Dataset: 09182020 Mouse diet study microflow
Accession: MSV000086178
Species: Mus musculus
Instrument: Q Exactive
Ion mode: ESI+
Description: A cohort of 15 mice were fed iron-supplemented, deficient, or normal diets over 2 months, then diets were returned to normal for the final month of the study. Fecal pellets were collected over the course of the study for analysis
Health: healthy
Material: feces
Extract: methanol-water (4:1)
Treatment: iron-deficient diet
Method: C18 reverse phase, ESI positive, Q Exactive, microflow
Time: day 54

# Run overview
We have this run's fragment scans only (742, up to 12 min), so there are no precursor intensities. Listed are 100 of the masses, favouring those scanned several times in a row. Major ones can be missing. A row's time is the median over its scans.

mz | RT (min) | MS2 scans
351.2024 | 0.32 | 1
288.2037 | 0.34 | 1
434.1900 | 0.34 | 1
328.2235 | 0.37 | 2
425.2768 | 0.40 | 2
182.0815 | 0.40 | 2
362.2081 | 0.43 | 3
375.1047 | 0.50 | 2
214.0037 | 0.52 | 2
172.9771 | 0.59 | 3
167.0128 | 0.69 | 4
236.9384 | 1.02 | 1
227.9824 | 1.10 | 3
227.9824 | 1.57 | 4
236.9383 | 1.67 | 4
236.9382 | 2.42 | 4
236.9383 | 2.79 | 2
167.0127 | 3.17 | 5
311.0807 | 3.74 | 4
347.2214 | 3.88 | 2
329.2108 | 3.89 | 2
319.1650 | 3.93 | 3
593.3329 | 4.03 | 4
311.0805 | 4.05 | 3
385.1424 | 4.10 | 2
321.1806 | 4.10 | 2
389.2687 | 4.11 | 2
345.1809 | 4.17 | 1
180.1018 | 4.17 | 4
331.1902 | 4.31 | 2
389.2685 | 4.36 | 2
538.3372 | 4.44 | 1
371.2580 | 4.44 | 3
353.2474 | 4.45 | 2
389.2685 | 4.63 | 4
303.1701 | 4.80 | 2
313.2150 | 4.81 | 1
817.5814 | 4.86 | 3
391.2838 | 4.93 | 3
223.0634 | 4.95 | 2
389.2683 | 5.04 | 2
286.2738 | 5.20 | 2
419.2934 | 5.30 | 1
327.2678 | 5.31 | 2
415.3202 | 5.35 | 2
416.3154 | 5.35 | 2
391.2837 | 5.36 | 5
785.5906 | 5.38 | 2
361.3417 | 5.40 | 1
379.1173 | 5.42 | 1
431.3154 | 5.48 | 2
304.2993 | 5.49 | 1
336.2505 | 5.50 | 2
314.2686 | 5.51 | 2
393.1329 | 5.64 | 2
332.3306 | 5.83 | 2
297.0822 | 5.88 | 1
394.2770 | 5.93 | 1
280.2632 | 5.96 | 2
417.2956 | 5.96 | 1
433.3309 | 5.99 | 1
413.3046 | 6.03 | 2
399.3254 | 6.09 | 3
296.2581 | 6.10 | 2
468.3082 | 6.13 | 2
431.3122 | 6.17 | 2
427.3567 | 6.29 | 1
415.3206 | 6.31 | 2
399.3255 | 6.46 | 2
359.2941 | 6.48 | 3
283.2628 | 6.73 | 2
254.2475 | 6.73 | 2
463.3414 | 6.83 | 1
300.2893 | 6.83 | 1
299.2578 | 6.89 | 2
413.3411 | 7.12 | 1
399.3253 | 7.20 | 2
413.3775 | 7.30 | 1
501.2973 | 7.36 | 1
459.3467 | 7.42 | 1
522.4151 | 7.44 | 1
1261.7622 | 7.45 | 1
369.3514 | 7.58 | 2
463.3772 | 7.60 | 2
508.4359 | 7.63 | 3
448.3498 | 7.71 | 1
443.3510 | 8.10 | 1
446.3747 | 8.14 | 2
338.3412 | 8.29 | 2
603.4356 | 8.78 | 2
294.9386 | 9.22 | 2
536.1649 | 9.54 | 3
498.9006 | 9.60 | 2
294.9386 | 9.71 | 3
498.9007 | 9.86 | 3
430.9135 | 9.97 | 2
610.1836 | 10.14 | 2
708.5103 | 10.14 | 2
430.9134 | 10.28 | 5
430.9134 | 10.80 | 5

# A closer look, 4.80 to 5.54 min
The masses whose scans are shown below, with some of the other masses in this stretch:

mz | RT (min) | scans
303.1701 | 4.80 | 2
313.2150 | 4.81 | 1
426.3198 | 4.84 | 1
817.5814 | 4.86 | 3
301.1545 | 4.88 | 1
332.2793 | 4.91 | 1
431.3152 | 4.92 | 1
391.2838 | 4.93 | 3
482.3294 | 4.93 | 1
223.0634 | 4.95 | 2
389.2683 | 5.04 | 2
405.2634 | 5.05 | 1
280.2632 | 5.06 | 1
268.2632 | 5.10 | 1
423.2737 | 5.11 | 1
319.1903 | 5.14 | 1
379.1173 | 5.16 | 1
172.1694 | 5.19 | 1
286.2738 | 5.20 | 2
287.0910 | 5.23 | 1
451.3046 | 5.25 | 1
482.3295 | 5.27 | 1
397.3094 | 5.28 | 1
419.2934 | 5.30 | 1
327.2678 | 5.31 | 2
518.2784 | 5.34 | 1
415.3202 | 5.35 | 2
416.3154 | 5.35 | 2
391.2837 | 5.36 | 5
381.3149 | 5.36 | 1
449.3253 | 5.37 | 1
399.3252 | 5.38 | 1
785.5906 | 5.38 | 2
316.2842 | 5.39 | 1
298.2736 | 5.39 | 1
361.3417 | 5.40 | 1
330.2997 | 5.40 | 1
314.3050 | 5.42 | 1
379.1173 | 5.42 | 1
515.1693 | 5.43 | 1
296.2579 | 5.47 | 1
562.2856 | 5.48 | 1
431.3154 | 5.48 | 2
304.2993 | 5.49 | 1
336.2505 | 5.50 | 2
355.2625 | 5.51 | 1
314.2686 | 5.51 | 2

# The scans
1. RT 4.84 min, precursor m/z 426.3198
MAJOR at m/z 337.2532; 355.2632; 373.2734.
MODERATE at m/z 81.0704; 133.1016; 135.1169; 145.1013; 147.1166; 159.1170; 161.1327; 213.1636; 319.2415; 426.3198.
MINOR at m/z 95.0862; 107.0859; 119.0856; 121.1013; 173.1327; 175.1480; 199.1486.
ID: [M+NH4]+ of C24H40O5, probably Muricholic acid, CC(CCC(=O)O)C1CCC2C3C(O)C(O)C4CC(O)CCC4(C)C3CCC12C. (p = 0.72).
Candidates for C24H40O5 [M+NH4]+, with the chance of each:
- Muricholic acid, CC(CCC(=O)O)C1CCC2C3C(O)C(O)C4CC(O)CCC4(C)C3CCC12C (0.72)
- CC(CCC(=O)O)C1CCC2C3C(O)CC4CC(O)CCC4(C)C3C(O)CC12C (0.05)
- none of these (0.23)
Fragment ions:
- 426.3198 precursor
- 373.2734 C24H37O3+ loss of 2 H2O + NH3
- 355.2632 C24H35O2+
- 337.2532 C24H33O+
- 213.1636 C16H21+
- 199.1486 C15H19+
- 175.1480 C13H19+
- 173.1327 C13H17+
- 161.1327 C12H17+
- 159.1170 C12H15+
- 147.1166 C11H15+
- 145.1013 C11H13+
- 135.1169 C10H15+
- 133.1016 C10H13+
- 121.1013 C9H13+
- 119.0856 C9H11+
- 107.0859 C8H11+
- 95.0862 C7H11+
- 81.0704 C6H9+

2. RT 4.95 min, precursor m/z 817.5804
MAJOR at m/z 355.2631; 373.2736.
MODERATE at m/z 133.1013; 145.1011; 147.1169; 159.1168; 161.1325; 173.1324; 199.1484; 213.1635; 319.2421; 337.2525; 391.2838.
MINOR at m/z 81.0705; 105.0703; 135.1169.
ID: Comes out with scan 1, and the two masses fit one molecule, C24H40O5, as [M+NH4]+ there and [2M+H]+ here. So this ion is probably C48H81O10+.
Fragment ions:
- 391.2838 C24H39O4+
- 373.2736 C24H37O3+
- 355.2631 C24H35O2+
- 337.2525 C24H33O+
- 319.2421 C24H31+
- 213.1635 C16H21+
- 199.1484 C15H19+
- 173.1324 C13H17+
- 161.1325 C12H17+
- 159.1168 C12H15+
- 147.1169 C11H15+
- 145.1011 C11H13+
- 135.1169 C10H15+
- 133.1013 C10H13+
- 105.0703 C8H9+
- 81.0705 C6H9+

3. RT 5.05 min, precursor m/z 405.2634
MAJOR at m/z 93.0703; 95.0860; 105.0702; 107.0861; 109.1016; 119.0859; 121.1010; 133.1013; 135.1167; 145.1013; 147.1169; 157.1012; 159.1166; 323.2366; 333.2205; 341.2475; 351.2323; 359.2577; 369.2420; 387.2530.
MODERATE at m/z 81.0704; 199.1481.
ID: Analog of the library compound (CC(CCC(=O)O)C1CCC2C3C(=O)C(O)C4CC(O)CCC4(C)C3CCC12C); mass difference -2.0157, -H2. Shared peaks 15, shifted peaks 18. Formula C24H36O5, [M+H]+. Treat the relationship as a lead only.
Fragment ions:
- 387.2530 C24H35O4+ loss of H2O
- 369.2420 C24H33O3+ loss of 2 H2O
- 351.2323 C24H31O2+ loss of 3 H2O
- 341.2475 C23H33O2+ loss of CH2O2 + H2O
- 323.2366 C23H31O+
- 199.1481 C15H19+
- 159.1166 C12H15+
- 157.1012 C12H13+
- 147.1169 C11H15+
- 145.1013 C11H13+
- 135.1167 C10H15+
- 133.1013 C10H13+
- 121.1010 C9H13+
- 119.0859 C9H11+
- 109.1016 C8H13+
- 107.0861 C8H11+
- 105.0702 C8H9+
- 95.0860 C7H11+
- 93.0703 C7H9+
- 81.0704 C6H9+

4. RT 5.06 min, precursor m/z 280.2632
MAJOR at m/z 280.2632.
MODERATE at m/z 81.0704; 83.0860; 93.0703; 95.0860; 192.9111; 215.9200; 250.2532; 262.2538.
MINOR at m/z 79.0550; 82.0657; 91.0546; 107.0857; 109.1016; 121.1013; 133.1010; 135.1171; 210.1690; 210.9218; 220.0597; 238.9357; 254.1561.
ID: Composition C18H34NO+; not identified further. (p = 1.00).
Fragment ions:
- 280.2632 precursor
- 262.2538 C18H32N+ loss of H2O
- 250.2532 C17H32N+ loss of CH2O
- 135.1171 C10H15+
- 133.1010 C10H13+
- 121.1013 C9H13+
- 109.1016 C8H13+
- 107.0857 C8H11+
- 95.0860 C7H11+
- 93.0703 C7H9+
- 91.0546 C7H7+
- 83.0860 C6H11+
- 82.0657 C5H8N+
- 81.0704 C6H9+
- 79.0550 C6H7+

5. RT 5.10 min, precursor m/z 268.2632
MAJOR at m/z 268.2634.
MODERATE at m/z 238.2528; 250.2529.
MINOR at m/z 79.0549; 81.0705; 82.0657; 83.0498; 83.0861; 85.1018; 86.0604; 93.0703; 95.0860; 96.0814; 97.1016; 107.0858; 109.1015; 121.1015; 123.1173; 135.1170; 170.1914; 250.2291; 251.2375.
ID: Composition C17H34NO+; not identified further. (p = 1.00).
Fragment ions:
- 268.2634 precursor
- 251.2375 C17H31O+ loss of NH3
- 250.2529 C17H32N+ loss of H2O
- 238.2528 C16H32N+ loss of CH2O
- 170.1914 C11H24N+ loss of C6H10O
- 135.1170 C10H15+
- 123.1173 C9H15+
- 121.1015 C9H13+
- 109.1015 C8H13+
- 107.0858 C8H11+
- 97.1016 C7H13+
- 96.0814 C6H10N+
- 95.0860 C7H11+
- 93.0703 C7H9+
- 86.0604 C4H8NO+
- 85.1018 C6H13+
- 83.0861 C6H11+
- 83.0498 C5H7O+
- 82.0657 C5H8N+
- 81.0705 C6H9+
- 79.0549 C6H7+

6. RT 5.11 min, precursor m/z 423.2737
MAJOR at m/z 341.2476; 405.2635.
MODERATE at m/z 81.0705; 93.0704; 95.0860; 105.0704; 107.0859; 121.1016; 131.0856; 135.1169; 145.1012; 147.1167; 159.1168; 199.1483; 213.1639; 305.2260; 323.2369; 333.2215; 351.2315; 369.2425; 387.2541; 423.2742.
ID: Level 3: related to the [M+H]+ ion of 12-Ketolithocholic acid, CC(CCC(=O)O)C1CCC2C3CCC4CC(O)CCC4(C)C3CC(=O)C12C, with +O2 (+31.9898 Da). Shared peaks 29, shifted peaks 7. Likely C24H38O6, observed as [M+H]+. Treat the relationship as a lead only.
Fragment ions:
- 423.2742 precursor
- 405.2635 C24H37O5+ loss of H2O
- 387.2541 C24H35O4+ loss of 2 H2O
- 369.2425 C24H33O3+ loss of 3 H2O
- 351.2315 C24H31O2+
- 341.2476 C23H33O2+
- 213.1639 C16H21+
- 199.1483 C15H19+
- 159.1168 C12H15+
- 147.1167 C11H15+
- 145.1012 C11H13+
- 135.1169 C10H15+
- 131.0856 C10H11+
- 121.1016 C9H13+
- 107.0859 C8H11+
- 105.0704 C8H9+
- 95.0860 C7H11+
- 93.0704 C7H9+
- 81.0705 C6H9+

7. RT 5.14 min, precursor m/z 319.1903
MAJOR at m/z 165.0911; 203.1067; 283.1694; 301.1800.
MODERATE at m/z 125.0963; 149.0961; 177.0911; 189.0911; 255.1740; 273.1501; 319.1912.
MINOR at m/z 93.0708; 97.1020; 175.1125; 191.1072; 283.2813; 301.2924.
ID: Composition C19H27O4+; not identified further. (p = 1.00).
Fragment ions:
- 319.1912 precursor
- 301.1800 C19H25O3+ loss of H2O
- 283.1694 C19H23O2+ loss of 2 H2O
- 255.1740 C18H23O+ loss of CH2O2 + H2O
- 203.1067 C13H15O2+
- 191.1072 C12H15O2+
- 189.0911 C12H13O2+
- 177.0911 C11H13O2+
- 175.1125 C12H15O+
- 165.0911 C10H13O2+
- 149.0961 C10H13O+
- 125.0963 C8H13O+
- 97.1020 C7H13+
- 93.0708 C7H9+

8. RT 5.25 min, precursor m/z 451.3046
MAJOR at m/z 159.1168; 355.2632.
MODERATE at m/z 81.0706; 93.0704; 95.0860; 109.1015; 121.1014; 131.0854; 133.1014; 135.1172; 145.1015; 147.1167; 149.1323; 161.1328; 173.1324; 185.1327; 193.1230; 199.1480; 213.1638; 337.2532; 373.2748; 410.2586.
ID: C26H43O6+; most likely C26H42O6 as [M+H]+. No structure assigned. (p = 0.95).
Fragment ions:
- 373.2748 C24H37O3+ loss of C2H6O3
- 355.2632 C24H35O2+
- 337.2532 C24H33O+
- 213.1638 C16H21+
- 199.1480 C15H19+
- 193.1230 C12H17O2+
- 185.1327 C14H17+
- 173.1324 C13H17+
- 161.1328 C12H17+
- 159.1168 C12H15+
- 149.1323 C11H17+
- 147.1167 C11H15+
- 145.1015 C11H13+
- 135.1172 C10H15+
- 133.1014 C10H13+
- 131.0854 C10H11+
- 121.1014 C9H13+
- 109.1015 C8H13+
- 95.0860 C7H11+
- 93.0704 C7H9+
- 81.0706 C6H9+

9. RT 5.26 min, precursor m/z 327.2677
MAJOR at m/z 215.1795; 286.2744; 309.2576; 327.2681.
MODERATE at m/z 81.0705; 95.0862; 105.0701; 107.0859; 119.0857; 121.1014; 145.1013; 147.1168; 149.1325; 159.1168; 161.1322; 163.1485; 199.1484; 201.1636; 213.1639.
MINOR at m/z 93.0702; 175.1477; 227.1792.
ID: Ion formula probably C23H35O+. (p = 0.69).
Fragment ions:
- 327.2681 precursor
- 309.2576 C23H33+ loss of H2O
- 227.1792 C17H23+
- 215.1795 C16H23+
- 213.1639 C16H21+
- 201.1636 C15H21+
- 199.1484 C15H19+
- 175.1477 C13H19+
- 163.1485 C12H19+
- 161.1322 C12H17+
- 159.1168 C12H15+
- 149.1325 C11H17+
- 147.1168 C11H15+
- 145.1013 C11H13+
- 121.1014 C9H13+
- 119.0857 C9H11+
- 107.0859 C8H11+
- 105.0701 C8H9+
- 95.0862 C7H11+
- 93.0702 C7H9+
- 81.0705 C6H9+

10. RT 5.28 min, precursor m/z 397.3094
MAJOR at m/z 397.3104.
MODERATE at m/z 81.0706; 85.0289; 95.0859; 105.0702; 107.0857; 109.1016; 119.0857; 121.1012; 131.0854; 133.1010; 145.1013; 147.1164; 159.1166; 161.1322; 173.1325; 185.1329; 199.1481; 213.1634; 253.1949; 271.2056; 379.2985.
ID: Composition C27H41O2+; not identified further. (p = 1.00).
Fragment ions:
- 397.3104 precursor
- 271.2056 C19H27O+
- 253.1949 C19H25+
- 213.1634 C16H21+
- 199.1481 C15H19+
- 185.1329 C14H17+
- 173.1325 C13H17+
- 161.1322 C12H17+
- 159.1166 C12H15+
- 147.1164 C11H15+
- 145.1013 C11H13+
- 133.1010 C10H13+
- 131.0854 C10H11+
- 121.1012 C9H13+
- 119.0857 C9H11+
- 109.1016 C8H13+
- 107.0857 C8H11+
- 105.0702 C8H9+
- 95.0859 C7H11+
- 85.0289 C4H5O2+
- 81.0706 C6H9+

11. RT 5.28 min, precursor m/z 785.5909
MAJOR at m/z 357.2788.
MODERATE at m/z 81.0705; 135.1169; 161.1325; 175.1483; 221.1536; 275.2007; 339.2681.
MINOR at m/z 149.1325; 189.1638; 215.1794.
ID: Composition C48H81O8+; not identified further. (p = 1.00).
Fragment ions:
- 357.2788 C24H37O2+
- 339.2681 C24H35O+
- 275.2007 C18H27O2+
- 221.1536 C14H21O2+
- 215.1794 C16H23+
- 189.1638 C14H21+
- 175.1483 C13H19+
- 161.1325 C12H17+
- 149.1325 C11H17+
- 135.1169 C10H15+
- 81.0705 C6H9+

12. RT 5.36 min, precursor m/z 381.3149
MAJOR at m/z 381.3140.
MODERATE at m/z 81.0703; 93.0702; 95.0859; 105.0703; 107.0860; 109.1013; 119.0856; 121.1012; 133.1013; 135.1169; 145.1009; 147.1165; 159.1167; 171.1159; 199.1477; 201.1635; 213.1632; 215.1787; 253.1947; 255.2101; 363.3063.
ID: Composition C27H41O+; not identified further. (p = 1.00).
Fragment ions:
- 381.3140 precursor
- 363.3063 C27H39+ loss of H2O
- 255.2101 C19H27+
- 253.1947 C19H25+
- 213.1632 C16H21+
- 201.1635 C15H21+
- 199.1477 C15H19+
- 159.1167 C12H15+
- 147.1165 C11H15+
- 145.1009 C11H13+
- 135.1169 C10H15+
- 133.1013 C10H13+
- 121.1012 C9H13+
- 119.0856 C9H11+
- 109.1013 C8H13+
- 107.0860 C8H11+
- 105.0703 C8H9+
- 95.0859 C7H11+
- 93.0702 C7H9+
- 81.0703 C6H9+

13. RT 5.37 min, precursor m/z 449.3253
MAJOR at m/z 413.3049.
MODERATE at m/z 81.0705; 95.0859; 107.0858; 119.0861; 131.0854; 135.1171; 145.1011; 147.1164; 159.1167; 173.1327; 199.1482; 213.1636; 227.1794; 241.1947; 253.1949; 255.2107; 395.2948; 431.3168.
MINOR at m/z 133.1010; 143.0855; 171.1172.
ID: Composition C27H45O5+; not identified further. (p = 1.00).
Fragment ions:
- 431.3168 C27H43O4+ loss of H2O
- 413.3049 C27H41O3+ loss of 2 H2O
- 395.2948 C27H39O2+ loss of 3 H2O
- 255.2107 C19H27+
- 241.1947 C18H25+
- 227.1794 C17H23+
- 213.1636 C16H21+
- 199.1482 C15H19+
- 173.1327 C13H17+
- 171.1172 C13H15+
- 159.1167 C12H15+
- 147.1164 C11H15+
- 145.1011 C11H13+
- 143.0855 C11H11+
- 135.1171 C10H15+
- 133.1010 C10H13+
- 131.0854 C10H11+
- 119.0861 C9H11+
- 107.0858 C8H11+
- 95.0859 C7H11+
- 81.0705 C6H9+

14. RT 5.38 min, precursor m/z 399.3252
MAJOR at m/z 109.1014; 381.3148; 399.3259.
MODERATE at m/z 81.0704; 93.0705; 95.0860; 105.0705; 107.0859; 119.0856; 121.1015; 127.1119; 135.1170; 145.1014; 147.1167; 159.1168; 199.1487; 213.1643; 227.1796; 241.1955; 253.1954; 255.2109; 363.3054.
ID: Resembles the [M+H-2H2O]+ spectrum of Lithocholic acid (CC(CCC(=O)O)C1CCC2C3CCC4CC(O)CCC4(C)C3CCC12C, m/z 341.2839); the precursor differs by +C3H6O. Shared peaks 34, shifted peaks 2. Ion formula C27H43O2+. The link is tentative.
Fragment ions:
- 399.3259 precursor
- 381.3148 C27H41O+ loss of H2O
- 255.2109 C19H27+
- 253.1954 C19H25+
- 241.1955 C18H25+
- 227.1796 C17H23+
- 213.1643 C16H21+
- 199.1487 C15H19+
- 159.1168 C12H15+
- 147.1167 C11H15+
- 145.1014 C11H13+
- 135.1170 C10H15+
- 121.1015 C9H13+
- 119.0856 C9H11+
- 109.1014 C8H13+
- 107.0859 C8H11+
- 105.0705 C8H9+
- 95.0860 C7H11+
- 93.0705 C7H9+
- 81.0704 C6H9+

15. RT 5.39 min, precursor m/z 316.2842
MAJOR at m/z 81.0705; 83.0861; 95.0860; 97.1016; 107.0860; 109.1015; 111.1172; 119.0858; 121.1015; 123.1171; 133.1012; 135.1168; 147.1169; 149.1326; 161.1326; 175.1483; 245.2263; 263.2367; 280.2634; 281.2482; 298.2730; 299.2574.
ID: Composition C18H38NO3+; not identified further. (p = 1.00).
Fragment ions:
- 281.2482 C18H33O2+ loss of H2O + NH3
- 280.2634 C18H34NO+ loss of 2 H2O
- 263.2367 C18H31O+ loss of 2 H2O + NH3
- 245.2263 C18H29+
- 161.1326 C12H17+
- 149.1326 C11H17+
- 147.1169 C11H15+
- 135.1168 C10H15+
- 133.1012 C10H13+
- 123.1171 C9H15+
- 121.1015 C9H13+
- 119.0858 C9H11+
- 111.1172 C8H15+
- 109.1015 C8H13+
- 107.0860 C8H11+
- 97.1016 C7H13+
- 95.0860 C7H11+
- 83.0861 C6H11+
- 81.0705 C6H9+

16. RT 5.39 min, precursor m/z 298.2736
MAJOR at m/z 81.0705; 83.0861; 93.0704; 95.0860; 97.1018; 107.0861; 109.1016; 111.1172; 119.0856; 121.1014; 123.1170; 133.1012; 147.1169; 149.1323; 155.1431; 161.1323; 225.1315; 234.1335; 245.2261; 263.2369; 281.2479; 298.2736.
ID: Composition C18H36NO2+; not identified further. (p = 1.00).
Fragment ions:
- 298.2736 precursor
- 281.2479 C18H33O2+ loss of NH3
- 263.2369 C18H31O+ loss of H2O + NH3
- 245.2261 C18H29+ loss of 2 H2O + NH3
- 161.1323 C12H17+
- 155.1431 C10H19O+
- 149.1323 C11H17+
- 147.1169 C11H15+
- 133.1012 C10H13+
- 123.1170 C9H15+
- 121.1014 C9H13+
- 119.0856 C9H11+
- 111.1172 C8H15+
- 109.1016 C8H13+
- 107.0861 C8H11+
- 97.1018 C7H13+
- 95.0860 C7H11+
- 93.0704 C7H9+
- 83.0861 C6H11+
- 81.0705 C6H9+

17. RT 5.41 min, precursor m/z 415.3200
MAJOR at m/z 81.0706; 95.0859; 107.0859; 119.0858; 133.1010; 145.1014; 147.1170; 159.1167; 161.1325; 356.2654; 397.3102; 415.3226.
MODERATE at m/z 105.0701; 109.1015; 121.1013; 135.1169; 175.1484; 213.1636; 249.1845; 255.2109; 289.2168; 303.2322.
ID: Composition C27H43O3+; not identified further. (p = 1.00).
Fragment ions:
- 415.3226 precursor
- 397.3102 C27H41O2+ loss of H2O
- 303.2322 C20H31O2+
- 289.2168 C19H29O2+
- 255.2109 C19H27+
- 249.1845 C16H25O2+
- 213.1636 C16H21+
- 175.1484 C13H19+
- 161.1325 C12H17+
- 159.1167 C12H15+
- 147.1170 C11H15+
- 145.1014 C11H13+
- 135.1169 C10H15+
- 133.1010 C10H13+
- 121.1013 C9H13+
- 119.0858 C9H11+
- 109.1015 C8H13+
- 107.0859 C8H11+
- 105.0701 C8H9+
- 95.0859 C7H11+
- 81.0706 C6H9+

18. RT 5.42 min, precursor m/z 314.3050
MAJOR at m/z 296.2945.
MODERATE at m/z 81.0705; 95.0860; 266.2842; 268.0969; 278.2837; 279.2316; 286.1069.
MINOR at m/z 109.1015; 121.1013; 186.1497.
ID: C19H40NO2+; most likely C19H39NO2 as [M+H]+. No structure assigned. (p = 0.95).
Fragment ions:
- 296.2945 C19H38NO+ loss of H2O
- 278.2837 C19H36N+ loss of 2 H2O
- 266.2842 C18H36N+ loss of CH4O2
- 186.1497 C10H20NO2+
- 121.1013 C9H13+
- 109.1015 C8H13+
- 95.0860 C7H11+
- 81.0705 C6H9+

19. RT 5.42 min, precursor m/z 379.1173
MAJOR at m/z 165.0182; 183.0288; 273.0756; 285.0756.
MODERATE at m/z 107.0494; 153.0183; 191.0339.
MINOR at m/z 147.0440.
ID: Composition C22H19O6+; not identified further. (p = 1.00).
Fragment ions:
- 285.0756 C16H13O5+ loss of C6H6O
- 273.0756 C15H13O5+
- 191.0339 C10H7O4+
- 183.0288 C8H7O5+
- 165.0182 C8H5O4+
- 153.0183 C7H5O4+
- 147.0440 C9H7O2+
- 107.0494 C7H7O+

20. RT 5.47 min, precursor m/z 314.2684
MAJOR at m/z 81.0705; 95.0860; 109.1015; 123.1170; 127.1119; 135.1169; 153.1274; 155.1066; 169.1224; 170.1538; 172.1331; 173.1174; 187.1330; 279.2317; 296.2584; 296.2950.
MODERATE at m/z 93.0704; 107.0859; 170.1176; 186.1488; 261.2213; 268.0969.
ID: Composition C18H36NO3+; not identified further. (p = 1.00). Likely class: Fatty Acyls.
Fragment ions:
- 296.2584 C18H34NO2+ loss of H2O
- 279.2317 C18H31O2+ loss of H2O + NH3
- 261.2213 C18H29O+ loss of 2 H2O + NH3
- 187.1330 C10H19O3+
- 186.1488 C10H20NO2+
- 173.1174 C9H17O3+
- 172.1331 C9H18NO2+
- 170.1538 C10H20NO+
- 170.1176 C9H16NO2+
- 169.1224 C10H17O2+
- 155.1066 C9H15O2+
- 153.1274 C10H17O+
- 135.1169 C10H15+
- 127.1119 C8H15O+
- 123.1170 C9H15+
- 109.1015 C8H13+
- 107.0859 C8H11+
- 95.0860 C7H11+
- 93.0704 C7H9+
- 81.0705 C6H9+

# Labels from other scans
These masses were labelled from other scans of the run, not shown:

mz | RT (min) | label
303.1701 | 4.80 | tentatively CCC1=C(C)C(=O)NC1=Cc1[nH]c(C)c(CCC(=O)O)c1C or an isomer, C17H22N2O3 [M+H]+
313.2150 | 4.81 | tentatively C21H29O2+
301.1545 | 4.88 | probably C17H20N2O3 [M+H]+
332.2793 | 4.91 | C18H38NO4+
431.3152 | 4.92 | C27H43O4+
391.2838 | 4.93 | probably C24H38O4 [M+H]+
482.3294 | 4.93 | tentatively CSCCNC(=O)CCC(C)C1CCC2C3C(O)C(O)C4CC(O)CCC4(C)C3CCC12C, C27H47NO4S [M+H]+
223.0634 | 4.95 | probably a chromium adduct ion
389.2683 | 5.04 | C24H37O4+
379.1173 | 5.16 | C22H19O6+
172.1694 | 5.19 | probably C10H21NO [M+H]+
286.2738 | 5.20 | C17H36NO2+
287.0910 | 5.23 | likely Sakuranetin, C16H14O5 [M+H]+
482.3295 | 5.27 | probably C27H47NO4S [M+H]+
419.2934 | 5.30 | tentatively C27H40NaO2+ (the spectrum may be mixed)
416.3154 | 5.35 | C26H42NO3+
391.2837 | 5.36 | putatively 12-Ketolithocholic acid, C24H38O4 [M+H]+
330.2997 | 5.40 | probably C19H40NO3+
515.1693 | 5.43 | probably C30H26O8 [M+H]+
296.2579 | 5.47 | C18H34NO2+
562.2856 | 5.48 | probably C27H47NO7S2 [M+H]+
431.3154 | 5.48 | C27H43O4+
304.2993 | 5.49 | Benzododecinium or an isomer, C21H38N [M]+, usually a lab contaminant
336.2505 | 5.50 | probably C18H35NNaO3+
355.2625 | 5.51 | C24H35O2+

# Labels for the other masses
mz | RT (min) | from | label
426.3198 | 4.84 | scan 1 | likely Muricholic acid, C24H40O5 [M+NH4]+
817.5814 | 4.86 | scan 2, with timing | probably [2M+H]+ of the molecule that gives 426.3198 (likely Muricholic acid)
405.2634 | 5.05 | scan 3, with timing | probably [M+H-H2O]+ of the molecule that gives 423.2737 (C24H38O6)
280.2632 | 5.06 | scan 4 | C18H34NO+
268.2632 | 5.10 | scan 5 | C17H34NO+
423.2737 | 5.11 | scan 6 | probably C24H38O6 [M+H]+
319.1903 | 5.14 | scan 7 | C19H27O4+
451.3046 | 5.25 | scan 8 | probably C26H42O6 [M+H]+
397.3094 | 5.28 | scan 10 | C27H41O2+
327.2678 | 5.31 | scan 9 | tentatively C23H35O+
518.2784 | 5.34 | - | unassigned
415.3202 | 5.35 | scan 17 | C27H43O3+
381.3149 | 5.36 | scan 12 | C27H41O+
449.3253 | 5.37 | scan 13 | C27H45O5+
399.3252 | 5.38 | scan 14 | C27H43O2+
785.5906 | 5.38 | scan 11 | C48H81O8+
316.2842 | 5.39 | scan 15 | C18H38NO3+
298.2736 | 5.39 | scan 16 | C18H36NO2+
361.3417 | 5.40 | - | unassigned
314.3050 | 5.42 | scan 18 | probably C19H39NO2 [M+H]+
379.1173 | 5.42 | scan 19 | C22H19O6+
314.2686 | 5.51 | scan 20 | C18H36NO3+

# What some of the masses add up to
- At 4.84 min, 2 masses probably come from one molecule, likely Muricholic acid (C24H40O5): 426.3198 [M+NH4]+ and 817.5814 [2M+H]+.
- At 5.11 min, 2 masses probably come from one molecule, C24H38O6: 423.2737 [M+H]+ and 405.2634 [M+H-H2O]+.